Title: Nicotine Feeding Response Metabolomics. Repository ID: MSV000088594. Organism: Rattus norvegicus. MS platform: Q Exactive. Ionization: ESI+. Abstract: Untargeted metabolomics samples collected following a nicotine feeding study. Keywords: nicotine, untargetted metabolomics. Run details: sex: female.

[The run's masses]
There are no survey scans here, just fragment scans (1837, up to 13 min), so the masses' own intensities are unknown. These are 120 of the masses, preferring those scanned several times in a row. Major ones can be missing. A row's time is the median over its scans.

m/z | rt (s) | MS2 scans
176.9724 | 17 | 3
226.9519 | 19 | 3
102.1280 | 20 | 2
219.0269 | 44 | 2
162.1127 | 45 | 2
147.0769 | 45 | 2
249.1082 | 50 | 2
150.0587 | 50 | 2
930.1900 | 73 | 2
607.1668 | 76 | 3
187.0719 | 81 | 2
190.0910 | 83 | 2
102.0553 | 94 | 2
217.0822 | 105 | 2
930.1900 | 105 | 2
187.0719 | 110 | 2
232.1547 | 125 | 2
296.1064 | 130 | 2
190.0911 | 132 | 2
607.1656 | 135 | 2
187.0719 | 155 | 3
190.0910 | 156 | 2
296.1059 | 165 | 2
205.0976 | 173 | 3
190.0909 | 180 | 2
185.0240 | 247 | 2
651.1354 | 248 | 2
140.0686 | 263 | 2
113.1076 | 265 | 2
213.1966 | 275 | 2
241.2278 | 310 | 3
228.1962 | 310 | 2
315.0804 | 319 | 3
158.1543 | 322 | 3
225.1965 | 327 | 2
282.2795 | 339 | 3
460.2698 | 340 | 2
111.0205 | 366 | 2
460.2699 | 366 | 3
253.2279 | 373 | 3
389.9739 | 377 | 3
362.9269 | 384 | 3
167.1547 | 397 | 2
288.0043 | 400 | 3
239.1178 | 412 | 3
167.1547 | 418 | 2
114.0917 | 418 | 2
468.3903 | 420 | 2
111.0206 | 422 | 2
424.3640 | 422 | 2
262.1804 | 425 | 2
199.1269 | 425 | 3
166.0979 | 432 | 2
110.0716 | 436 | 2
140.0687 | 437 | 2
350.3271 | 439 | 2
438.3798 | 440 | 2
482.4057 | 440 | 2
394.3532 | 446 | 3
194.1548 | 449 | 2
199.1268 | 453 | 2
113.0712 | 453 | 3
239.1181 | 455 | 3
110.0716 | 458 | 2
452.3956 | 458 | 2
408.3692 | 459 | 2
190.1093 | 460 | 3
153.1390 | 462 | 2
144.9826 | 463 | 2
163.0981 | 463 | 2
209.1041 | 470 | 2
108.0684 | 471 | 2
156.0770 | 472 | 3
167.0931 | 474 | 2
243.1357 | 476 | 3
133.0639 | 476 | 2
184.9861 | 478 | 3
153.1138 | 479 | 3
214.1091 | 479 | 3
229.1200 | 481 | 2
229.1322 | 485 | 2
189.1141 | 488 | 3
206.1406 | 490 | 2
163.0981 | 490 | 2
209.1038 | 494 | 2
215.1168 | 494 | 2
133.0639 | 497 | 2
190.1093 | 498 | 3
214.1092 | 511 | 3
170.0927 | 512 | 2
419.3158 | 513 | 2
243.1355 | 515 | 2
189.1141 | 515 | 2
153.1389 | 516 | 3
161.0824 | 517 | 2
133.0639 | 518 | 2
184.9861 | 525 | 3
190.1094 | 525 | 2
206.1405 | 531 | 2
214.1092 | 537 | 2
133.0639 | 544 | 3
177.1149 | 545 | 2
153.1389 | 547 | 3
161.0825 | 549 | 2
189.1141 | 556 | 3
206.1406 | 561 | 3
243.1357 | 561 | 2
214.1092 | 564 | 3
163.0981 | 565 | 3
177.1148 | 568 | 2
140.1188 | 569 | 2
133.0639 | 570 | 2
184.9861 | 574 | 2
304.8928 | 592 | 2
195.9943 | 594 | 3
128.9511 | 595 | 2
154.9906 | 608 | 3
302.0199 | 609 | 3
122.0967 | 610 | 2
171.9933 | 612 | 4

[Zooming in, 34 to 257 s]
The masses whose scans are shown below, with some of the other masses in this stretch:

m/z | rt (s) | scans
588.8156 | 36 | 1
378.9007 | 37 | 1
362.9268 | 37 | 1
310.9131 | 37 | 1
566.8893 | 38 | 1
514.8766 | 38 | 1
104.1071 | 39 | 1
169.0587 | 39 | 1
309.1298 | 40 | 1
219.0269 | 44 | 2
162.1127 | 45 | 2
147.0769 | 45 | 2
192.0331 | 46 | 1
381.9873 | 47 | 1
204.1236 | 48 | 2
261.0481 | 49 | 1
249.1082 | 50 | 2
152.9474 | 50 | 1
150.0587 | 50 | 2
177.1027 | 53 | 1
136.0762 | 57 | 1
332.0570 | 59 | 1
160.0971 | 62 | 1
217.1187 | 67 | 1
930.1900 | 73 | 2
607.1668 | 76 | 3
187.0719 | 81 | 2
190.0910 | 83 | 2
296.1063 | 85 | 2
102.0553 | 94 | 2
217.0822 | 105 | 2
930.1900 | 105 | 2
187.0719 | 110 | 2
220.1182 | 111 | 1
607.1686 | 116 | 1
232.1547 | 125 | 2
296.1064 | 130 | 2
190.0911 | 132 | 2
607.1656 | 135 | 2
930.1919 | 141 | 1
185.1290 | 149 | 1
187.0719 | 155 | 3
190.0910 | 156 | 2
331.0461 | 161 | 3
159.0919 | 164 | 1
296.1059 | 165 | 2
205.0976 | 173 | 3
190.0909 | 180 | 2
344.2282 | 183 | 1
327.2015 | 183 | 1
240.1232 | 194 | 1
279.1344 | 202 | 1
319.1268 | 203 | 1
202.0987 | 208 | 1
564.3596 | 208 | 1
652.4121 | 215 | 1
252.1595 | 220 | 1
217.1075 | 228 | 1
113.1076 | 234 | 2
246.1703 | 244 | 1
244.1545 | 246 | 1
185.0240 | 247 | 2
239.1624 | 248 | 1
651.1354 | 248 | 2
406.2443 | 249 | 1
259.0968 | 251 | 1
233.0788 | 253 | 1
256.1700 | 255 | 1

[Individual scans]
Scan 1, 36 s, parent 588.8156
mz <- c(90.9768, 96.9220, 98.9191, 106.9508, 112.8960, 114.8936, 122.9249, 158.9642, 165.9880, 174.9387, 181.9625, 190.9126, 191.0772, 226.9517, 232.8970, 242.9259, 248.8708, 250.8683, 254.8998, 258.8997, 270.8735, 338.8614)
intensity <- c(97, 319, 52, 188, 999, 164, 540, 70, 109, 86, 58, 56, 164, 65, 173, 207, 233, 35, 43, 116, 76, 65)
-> Reads as inorganic or metal-containing ion.

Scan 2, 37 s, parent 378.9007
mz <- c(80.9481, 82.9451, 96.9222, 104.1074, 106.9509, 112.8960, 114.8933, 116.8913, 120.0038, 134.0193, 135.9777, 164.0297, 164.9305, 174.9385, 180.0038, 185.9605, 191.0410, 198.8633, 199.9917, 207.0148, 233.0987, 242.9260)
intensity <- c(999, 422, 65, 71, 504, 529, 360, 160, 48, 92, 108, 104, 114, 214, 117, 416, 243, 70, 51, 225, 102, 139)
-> Reads as inorganic or metal-containing ion.

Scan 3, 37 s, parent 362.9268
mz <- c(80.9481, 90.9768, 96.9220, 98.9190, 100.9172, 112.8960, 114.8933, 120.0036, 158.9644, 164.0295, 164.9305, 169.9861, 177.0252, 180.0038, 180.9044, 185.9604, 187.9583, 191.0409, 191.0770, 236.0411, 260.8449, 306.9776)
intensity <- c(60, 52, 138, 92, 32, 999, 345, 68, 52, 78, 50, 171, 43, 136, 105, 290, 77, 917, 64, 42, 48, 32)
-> Reads as salt cluster ion.

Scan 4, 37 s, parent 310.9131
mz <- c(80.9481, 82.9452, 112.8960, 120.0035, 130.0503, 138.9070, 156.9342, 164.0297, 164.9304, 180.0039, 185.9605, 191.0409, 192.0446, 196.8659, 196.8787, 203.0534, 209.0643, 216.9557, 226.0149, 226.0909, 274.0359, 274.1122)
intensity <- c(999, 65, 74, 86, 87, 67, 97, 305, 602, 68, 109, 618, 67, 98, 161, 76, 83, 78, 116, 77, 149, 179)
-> Reads as inorganic or metal-containing ion. A better scan would help confirm this.

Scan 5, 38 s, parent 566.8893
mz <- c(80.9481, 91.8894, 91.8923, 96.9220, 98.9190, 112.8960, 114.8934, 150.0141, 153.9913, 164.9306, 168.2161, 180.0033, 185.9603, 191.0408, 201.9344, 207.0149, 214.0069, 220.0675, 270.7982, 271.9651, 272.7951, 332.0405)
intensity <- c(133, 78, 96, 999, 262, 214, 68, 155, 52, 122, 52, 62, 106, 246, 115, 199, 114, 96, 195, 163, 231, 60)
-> Reads as salt cluster ion.

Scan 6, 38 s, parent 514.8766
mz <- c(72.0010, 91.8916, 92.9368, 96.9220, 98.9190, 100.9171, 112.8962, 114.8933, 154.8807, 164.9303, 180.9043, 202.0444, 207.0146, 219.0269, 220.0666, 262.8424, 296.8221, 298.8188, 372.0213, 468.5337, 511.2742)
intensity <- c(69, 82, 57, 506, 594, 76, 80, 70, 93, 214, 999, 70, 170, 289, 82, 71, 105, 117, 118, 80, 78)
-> Reads as inorganic or metal-containing ion.

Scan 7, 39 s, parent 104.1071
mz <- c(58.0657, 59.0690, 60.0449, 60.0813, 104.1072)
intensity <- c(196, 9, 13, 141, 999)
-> Composition C5H14NO+; not identified further.
Peaks: 58.0657 C3H8N+ loss of C2H6O; 60.0449 C2H6NO+ loss of C3H8; 60.0813 C3H10N+ loss of C2H4O; 104.1072 C5H14NO+ (precursor)

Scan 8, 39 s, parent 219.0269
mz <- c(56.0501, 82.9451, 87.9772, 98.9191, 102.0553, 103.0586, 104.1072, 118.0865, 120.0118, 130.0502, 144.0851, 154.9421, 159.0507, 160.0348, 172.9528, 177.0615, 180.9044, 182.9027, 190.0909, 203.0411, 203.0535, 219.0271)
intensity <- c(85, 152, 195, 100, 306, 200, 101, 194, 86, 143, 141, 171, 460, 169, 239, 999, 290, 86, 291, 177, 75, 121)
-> Reads as inorganic or metal-containing ion. A better scan would help confirm this.

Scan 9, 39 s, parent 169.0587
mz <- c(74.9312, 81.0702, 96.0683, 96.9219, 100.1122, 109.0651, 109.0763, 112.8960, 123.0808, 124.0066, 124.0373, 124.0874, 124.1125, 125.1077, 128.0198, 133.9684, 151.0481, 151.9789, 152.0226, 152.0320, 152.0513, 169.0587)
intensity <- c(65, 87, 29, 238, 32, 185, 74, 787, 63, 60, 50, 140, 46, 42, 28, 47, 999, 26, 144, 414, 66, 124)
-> C5H10N2NaO3+; most likely C5H10N2O3 as [M+Na]+. No structure assigned.

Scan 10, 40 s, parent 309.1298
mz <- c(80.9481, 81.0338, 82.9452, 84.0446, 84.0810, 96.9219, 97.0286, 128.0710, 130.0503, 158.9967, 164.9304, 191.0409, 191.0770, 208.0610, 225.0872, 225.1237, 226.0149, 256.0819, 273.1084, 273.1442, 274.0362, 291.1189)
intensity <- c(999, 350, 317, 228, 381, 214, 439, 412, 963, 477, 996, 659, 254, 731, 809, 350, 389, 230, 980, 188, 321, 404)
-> Ion formula probably C11H21N2O8+. A better scan would help confirm this.
Peaks: 81.0338 C5H5O+; 84.0446 C4H6NO+; 84.0810 C5H10N+; 97.0286 C5H5O2+; 128.0710 C6H10NO2+; 130.0503 C5H8NO3+; 208.0610 C10H10NO4+; 225.0872 C10H13N2O4+; 256.0819 C11H14NO6+ loss of 2 H2O + NH3; 273.1084 C11H17N2O6+ loss of 2 H2O; 291.1189 C11H19N2O7+ loss of H2O

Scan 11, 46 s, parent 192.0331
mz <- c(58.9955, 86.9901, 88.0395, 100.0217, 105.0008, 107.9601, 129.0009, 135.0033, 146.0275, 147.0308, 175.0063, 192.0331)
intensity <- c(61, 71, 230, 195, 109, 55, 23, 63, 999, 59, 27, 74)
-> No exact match. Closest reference: a known compound, CC(NC(CS)C(=O)O)C(=O)O ([M+H]+ 194.0482), shifted by -2.0157 (-H2). Formula C6H9NO4S, [M+H]+. Likely change: two fewer hydrogens (one more ring or double bond). Treat the relationship as a lead only.
Peaks: 58.9955 C2H3S+; 86.9901 C3H3OS+; 88.0395 C3H6NO2+; 100.0217 C4H6NS+ loss of C2H4O4; 105.0008 C3H5O2S+ loss of C3H5NO2; 129.0009 C5H5O2S+ loss of CH5NO2; 146.0275 C5H8NO2S+ loss of CH2O2; 192.0331 C6H10NO4S+ (precursor)

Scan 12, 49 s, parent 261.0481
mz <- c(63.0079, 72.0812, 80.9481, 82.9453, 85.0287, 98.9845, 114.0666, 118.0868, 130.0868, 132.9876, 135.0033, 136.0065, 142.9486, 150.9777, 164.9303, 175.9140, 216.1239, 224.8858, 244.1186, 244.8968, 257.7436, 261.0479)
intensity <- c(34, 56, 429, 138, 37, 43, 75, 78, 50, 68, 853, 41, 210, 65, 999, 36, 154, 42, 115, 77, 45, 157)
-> Fragments with one fitting formula: 114.0666 C4H8N3O+.

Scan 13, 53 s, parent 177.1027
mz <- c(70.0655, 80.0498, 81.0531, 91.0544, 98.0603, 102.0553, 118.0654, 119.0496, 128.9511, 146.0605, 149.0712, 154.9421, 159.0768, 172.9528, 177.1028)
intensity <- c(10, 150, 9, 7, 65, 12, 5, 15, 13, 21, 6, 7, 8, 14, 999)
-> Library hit: cotinine; C10H12N2O; [M+H]+; CN1C(=O)CCC1c1cccnc1.
Peaks: 70.0655 C4H8N+ pyrrolinium (proline/pyrrolidine immonium); 80.0498 C5H6N+ (piece *c1cccnc1); 98.0603 C5H8NO+ (piece *C1CCC(=O)N1C); 118.0654 C8H8N+ loss of C2H5NO; 146.0605 C9H8NO+ loss of CH5N; 149.0712 C8H9N2O+ loss of C2H4; 177.1028 C10H13N2O+ (precursor)

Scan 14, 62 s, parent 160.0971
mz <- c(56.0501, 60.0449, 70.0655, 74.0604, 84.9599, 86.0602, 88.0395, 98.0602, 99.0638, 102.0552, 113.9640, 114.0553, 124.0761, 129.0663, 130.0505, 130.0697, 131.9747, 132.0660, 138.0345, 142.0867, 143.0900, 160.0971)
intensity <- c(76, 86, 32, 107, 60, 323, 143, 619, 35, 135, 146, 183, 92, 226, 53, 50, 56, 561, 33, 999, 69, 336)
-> C7H14NO3+; most likely C7H13NO3 as [M+H]+. No structure assigned.
Peaks: 56.0501 C3H6N+; 60.0449 C2H6NO+; 74.0604 C3H8NO+ loss of C4H6O2; 86.0602 C4H8NO+ loss of C3H6O2; 88.0395 C3H6NO2+ loss of C4H8O; 98.0602 C5H8NO+ loss of C2H6O2; 102.0552 C4H8NO2+ loss of C3H6O; 114.0553 C5H8NO2+ loss of C2H6O; 124.0761 C7H10NO+ loss of 2 H2O; 130.0505 C5H8NO3+ loss of C2H6; 132.0660 C5H10NO3+ loss of C2H4; 142.0867 C7H12NO2+ loss of H2O; 160.0971 C7H14NO3+ (precursor)
Possible structures for C7H13NO3 [M+H]+ (probability): 1-(2,3-dihydroxypropyl)pyrrolidin-2-one, O=C1CCCN1CC(O)CO (in silico), p=10%; other, p=90%

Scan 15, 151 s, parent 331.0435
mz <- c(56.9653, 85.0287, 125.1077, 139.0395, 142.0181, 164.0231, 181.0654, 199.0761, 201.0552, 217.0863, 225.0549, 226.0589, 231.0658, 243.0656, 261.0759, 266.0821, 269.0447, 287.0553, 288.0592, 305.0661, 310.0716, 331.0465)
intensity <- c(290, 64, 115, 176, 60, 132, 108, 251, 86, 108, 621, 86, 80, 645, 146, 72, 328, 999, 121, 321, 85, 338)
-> Ranked ion formulas (unconfirmed): C10H12N4O7P+ 0.08. Fragments with one fitting formula: 139.0395 C7H7O3+, 125.1077 C7H13N2+, 85.0287 C4H5O2+.

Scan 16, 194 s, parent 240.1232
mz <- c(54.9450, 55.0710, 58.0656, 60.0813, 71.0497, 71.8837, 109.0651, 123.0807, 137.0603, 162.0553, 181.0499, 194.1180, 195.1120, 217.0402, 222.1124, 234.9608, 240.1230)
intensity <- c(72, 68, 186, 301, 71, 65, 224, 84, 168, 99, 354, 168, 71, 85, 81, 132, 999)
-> Composition C12H18NO4+; not identified further.
Peaks: 58.0656 C3H8N+; 60.0813 C3H10N+; 71.0497 C4H7O+; 109.0651 C7H9O+; 123.0807 C8H11O+; 137.0603 C8H9O2+; 162.0553 C9H8NO2+; 181.0499 C9H9O4+ loss of C3H9N; 194.1180 C11H16NO2+ loss of CH2O2; 222.1124 C12H16NO3+ loss of H2O; 240.1230 C12H18NO4+ (precursor)
Possible structures (probability): 3-(3,4-dihydroxyphenyl)-2-(propylamino)propanoic acid, CCCNC(Cc1ccc(O)c(O)c1)C(=O)O as [M+H]+, p=19%; [1-carboxy-2-(3,4-dihydroxyphenyl)ethyl]-trimethylazanium, C[N+](C)(C)C(Cc1ccc(O)c(O)c1)C(=O)O as [M+H]+, p=11%; other, p=70%

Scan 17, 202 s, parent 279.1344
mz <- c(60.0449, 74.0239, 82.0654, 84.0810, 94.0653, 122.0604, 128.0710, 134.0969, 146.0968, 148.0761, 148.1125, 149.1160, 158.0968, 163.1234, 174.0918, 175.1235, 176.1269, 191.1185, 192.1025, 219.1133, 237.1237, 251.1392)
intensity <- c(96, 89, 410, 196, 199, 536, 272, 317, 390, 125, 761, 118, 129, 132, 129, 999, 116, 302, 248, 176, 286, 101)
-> Ion formula probably C14H19N2O4+.
Peaks: 60.0449 C2H6NO+; 74.0239 C2H4NO2+; 82.0654 C5H8N+; 84.0810 C5H10N+; 94.0653 C6H8N+; 122.0604 C7H8NO+; 128.0710 C6H10NO2+; 134.0969 C9H12N+; 146.0968 C10H12N+; 148.0761 C9H10NO+; 148.1125 C10H14N+; 158.0968 C11H12N+; 163.1234 C10H15N2+; 174.0918 C11H12NO+; 175.1235 C11H15N2+; 191.1185 C11H15N2O+ loss of C3H4O3; 192.1025 C11H14NO2+ loss of C3H5NO2; 219.1133 C12H15N2O2+ loss of C2H4O2; 237.1237 C12H17N2O3+ loss of C2H2O; 251.1392 C13H19N2O3+ loss of CO

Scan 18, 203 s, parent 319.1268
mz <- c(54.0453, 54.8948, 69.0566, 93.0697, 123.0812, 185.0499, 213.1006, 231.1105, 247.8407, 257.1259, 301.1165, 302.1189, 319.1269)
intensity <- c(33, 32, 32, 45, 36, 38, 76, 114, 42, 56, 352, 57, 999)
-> C14H20N2NaO5+; most likely C14H20N2O5 as [M+Na]+. No structure assigned.
Peaks: 93.0697 C7H9+; 123.0812 C8H11O+; 213.1006 C11H14N2NaO+; 231.1105 C11H16N2NaO2+ loss of C3H4O3; 257.1259 C13H18N2NaO2+ loss of CH2O3; 301.1165 C14H18N2NaO4+ loss of H2O; 319.1269 C14H20N2NaO5+ (precursor)
Possible structures for C14H20N2O5 [M+Na]+ (probability): CC(=O)NC(CCCCn1c(C=O)ccc1CO)C(=O)O (in silico), p=20%; CC=CC1CC(C(=O)O)N2C(=O)CC(O)C(NC(C)=O)C12, p=7%; other, p=73%

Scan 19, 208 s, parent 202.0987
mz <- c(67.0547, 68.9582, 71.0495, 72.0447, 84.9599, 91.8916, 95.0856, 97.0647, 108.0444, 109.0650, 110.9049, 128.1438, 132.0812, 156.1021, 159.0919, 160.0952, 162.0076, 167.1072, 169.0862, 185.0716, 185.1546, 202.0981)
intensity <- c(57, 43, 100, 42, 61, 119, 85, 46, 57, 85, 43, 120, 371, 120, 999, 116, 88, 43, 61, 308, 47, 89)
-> Ion formula probably C11H12N3O+.
Peaks: 67.0547 C5H7+; 71.0495 C4H7O+; 72.0447 C3H6NO+; 97.0647 C6H9O+; 108.0444 C6H6NO+ loss of C5H6N2; 109.0650 C7H9O+ loss of C4H3N3; 132.0812 C9H10N+ loss of C2H2N2O; 159.0919 C10H11N2+ loss of HNCO; 185.0716 C11H9N2O+ loss of NH3; 202.0981 C11H12N3O+ (precursor)

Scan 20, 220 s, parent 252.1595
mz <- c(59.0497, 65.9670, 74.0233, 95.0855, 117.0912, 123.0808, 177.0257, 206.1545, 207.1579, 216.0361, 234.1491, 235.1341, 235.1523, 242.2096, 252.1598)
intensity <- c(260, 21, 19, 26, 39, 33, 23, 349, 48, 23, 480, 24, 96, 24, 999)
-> C14H22NO3+; most likely C14H21NO3 as [M+H]+. No structure assigned.
Peaks: 59.0497 C3H7O+; 95.0855 C7H11+; 117.0912 C6H13O2+; 123.0808 C8H11O+; 206.1545 C13H20NO+ loss of CH2O2; 234.1491 C14H20NO2+ loss of H2O; 235.1341 C14H19O3+ loss of NH3; 252.1598 C14H22NO3+ (precursor)
Possible structures for C14H21NO3 [M+H]+ (probability): CC(C)CC(NCCc1ccc(O)cc1)C(=O)O, p=10%; 8-(5-hydroxy-6-methyl-2-pyridinyl)octanoic acid, Cc1nc(CCCCCCCC(=O)O)ccc1O, p=6%; 2-[(2-hydroxy-2-phenylethyl)amino]-4-methylpentanoic acid, CC(C)CC(NCC(O)c1ccccc1)C(=O)O, p=5%; other, p=79%

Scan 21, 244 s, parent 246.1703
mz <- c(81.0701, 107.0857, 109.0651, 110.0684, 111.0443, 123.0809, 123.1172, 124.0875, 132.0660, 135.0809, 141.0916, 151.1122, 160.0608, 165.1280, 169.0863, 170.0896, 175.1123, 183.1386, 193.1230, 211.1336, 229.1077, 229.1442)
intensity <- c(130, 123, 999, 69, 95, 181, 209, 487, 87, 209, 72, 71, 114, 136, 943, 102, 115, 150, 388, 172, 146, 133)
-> C12H24NO4+; most likely C12H20O4 as [M+NH4]+. No structure assigned.
Peaks: 81.0701 C6H9+; 107.0857 C8H11+; 109.0651 C7H9O+; 111.0443 C6H7O2+; 123.0809 C8H11O+; 123.1172 C9H15+; 135.0809 C9H11O+; 141.0916 C8H13O2+; 151.1122 C10H15O+; 160.0608 C6H10NO4+ loss of C6H14; 165.1280 C11H17O+; 169.0863 C9H13O3+; 175.1123 C12H15O+; 183.1386 C11H19O2+ loss of CH5NO2; 193.1230 C12H17O2+ loss of 2 H2O + NH3; 211.1336 C12H19O3+ loss of H2O + NH3; 229.1442 C12H21O4+ loss of NH3

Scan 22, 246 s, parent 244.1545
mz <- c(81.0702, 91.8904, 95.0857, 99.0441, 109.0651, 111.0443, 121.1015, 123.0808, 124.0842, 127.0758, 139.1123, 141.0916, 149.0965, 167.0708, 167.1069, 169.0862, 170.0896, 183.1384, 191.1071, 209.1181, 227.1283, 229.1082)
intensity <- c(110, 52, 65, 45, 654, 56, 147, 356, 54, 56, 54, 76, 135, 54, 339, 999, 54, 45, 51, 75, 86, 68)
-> Composition C12H22NO4+; not identified further.
Peaks: 81.0702 C6H9+; 95.0857 C7H11+; 99.0441 C5H7O2+; 109.0651 C7H9O+; 111.0443 C6H7O2+; 121.1015 C9H13+; 123.0808 C8H11O+; 127.0758 C7H11O2+; 139.1123 C9H15O+; 141.0916 C8H13O2+; 149.0965 C10H13O+; 167.0708 C9H11O3+; 167.1069 C10H15O2+ loss of C2H7NO2; 169.0862 C9H13O3+ loss of C3H9NO; 183.1384 C11H19O2+ loss of CH3NO2; 191.1071 C12H15O2+ loss of 2 H2O + NH3; 209.1181 C12H17O3+ loss of H2O + NH3; 227.1283 C12H19O4+ loss of NH3

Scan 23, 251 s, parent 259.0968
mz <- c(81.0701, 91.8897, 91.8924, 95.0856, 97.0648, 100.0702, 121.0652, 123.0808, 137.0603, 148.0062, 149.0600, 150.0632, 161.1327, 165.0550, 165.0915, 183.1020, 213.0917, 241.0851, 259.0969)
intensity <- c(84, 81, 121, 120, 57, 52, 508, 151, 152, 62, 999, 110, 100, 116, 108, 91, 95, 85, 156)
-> Composition C15H15O4+; not identified further. Class: Stilbenes.
Peaks: 81.0701 C6H9+; 95.0856 C7H11+; 97.0648 C6H9O+; 121.0652 C8H9O+; 123.0808 C8H11O+; 137.0603 C8H9O2+; 149.0600 C9H9O2+; 165.0550 C9H9O3+ loss of C6H6O; 213.0917 C14H13O2+ loss of CH2O2; 259.0969 C15H15O4+ (precursor)

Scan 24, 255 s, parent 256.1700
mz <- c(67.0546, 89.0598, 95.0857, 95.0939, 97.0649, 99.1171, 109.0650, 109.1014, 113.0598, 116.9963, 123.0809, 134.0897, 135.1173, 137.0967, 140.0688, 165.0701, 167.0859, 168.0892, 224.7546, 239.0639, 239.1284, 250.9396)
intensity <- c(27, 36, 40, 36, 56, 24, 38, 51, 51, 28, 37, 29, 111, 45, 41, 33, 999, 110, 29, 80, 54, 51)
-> Composition C17H22NO+; not identified further.
Peaks: 95.0857 C7H11+; 97.0649 C6H9O+; 109.1014 C8H13+; 135.1173 C10H15+; 137.0967 C9H13O+; 167.0859 C13H11+ loss of C4H11NO

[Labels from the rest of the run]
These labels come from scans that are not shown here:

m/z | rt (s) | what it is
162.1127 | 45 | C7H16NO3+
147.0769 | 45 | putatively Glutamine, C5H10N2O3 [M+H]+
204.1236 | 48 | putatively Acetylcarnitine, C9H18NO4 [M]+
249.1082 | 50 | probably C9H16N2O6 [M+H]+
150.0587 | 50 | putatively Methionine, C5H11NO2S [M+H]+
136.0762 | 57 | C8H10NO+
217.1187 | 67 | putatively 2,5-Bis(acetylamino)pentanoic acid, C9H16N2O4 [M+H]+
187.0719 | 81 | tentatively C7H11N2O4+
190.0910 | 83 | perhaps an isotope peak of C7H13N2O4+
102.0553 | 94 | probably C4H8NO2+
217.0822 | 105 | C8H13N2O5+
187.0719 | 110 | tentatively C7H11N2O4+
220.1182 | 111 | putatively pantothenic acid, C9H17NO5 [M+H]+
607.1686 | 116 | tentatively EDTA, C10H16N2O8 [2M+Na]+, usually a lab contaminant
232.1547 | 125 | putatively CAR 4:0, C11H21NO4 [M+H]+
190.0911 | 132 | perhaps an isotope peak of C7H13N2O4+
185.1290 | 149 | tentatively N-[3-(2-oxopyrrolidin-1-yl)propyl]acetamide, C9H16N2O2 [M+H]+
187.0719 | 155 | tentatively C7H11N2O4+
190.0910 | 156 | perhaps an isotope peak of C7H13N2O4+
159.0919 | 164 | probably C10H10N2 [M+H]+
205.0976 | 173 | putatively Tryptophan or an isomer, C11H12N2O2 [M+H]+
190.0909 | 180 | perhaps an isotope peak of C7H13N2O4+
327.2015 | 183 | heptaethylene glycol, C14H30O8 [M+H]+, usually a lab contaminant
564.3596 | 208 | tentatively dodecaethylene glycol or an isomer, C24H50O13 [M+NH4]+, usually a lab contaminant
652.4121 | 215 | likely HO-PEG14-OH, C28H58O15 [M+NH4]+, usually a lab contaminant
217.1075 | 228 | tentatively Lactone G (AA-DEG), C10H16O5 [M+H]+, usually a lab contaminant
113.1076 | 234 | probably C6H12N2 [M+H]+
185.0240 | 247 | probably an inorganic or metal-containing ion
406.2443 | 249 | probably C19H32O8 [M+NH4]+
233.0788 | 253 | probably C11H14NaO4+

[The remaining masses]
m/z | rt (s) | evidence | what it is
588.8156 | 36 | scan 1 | probably an inorganic or metal-containing ion
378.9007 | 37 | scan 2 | probably an inorganic or metal-containing ion
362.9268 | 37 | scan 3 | probably a salt cluster ion
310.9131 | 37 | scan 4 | probably an inorganic or metal-containing ion
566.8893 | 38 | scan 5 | probably a salt cluster ion
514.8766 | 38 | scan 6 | probably an inorganic or metal-containing ion
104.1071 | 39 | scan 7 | C5H14NO+
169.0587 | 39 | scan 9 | probably C5H10N2O3 [M+Na]+
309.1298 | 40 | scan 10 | tentatively C11H21N2O8+
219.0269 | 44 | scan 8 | probably an inorganic or metal-containing ion
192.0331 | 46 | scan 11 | probably C6H9NO4S [M+H]+
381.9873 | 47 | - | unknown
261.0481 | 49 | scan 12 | unknown
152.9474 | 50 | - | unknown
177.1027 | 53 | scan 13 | putatively cotinine, C10H12N2O [M+H]+
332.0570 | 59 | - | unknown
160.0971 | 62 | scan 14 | probably C7H13NO3 [M+H]+
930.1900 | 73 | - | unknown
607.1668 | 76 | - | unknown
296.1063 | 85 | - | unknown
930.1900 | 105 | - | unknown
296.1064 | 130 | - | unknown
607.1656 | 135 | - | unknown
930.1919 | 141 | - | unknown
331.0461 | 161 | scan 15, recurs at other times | unknown (perhaps background, or a peak's tail)
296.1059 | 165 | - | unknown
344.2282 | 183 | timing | probably [M+NH4]+ of the molecule that gives 327.2015 (heptaethylene glycol), usually a lab contaminant
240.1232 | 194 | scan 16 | C12H18NO4+
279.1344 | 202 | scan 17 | tentatively C14H19N2O4+
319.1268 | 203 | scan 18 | probably C14H20N2O5 [M+Na]+
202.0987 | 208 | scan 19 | tentatively C11H12N3O+
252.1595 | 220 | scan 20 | probably C14H21NO3 [M+H]+
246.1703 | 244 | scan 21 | probably C12H20O4 [M+NH4]+
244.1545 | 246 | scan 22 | C12H22NO4+
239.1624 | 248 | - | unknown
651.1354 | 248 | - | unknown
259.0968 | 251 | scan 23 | C15H15O4+
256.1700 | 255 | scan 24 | C17H22NO+

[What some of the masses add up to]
- At 183 s, 2 masses probably come from one molecule, heptaethylene glycol (C14H30O8), usually a lab contaminant: 327.2015 [M+H]+ and 344.2282 [M+NH4]+.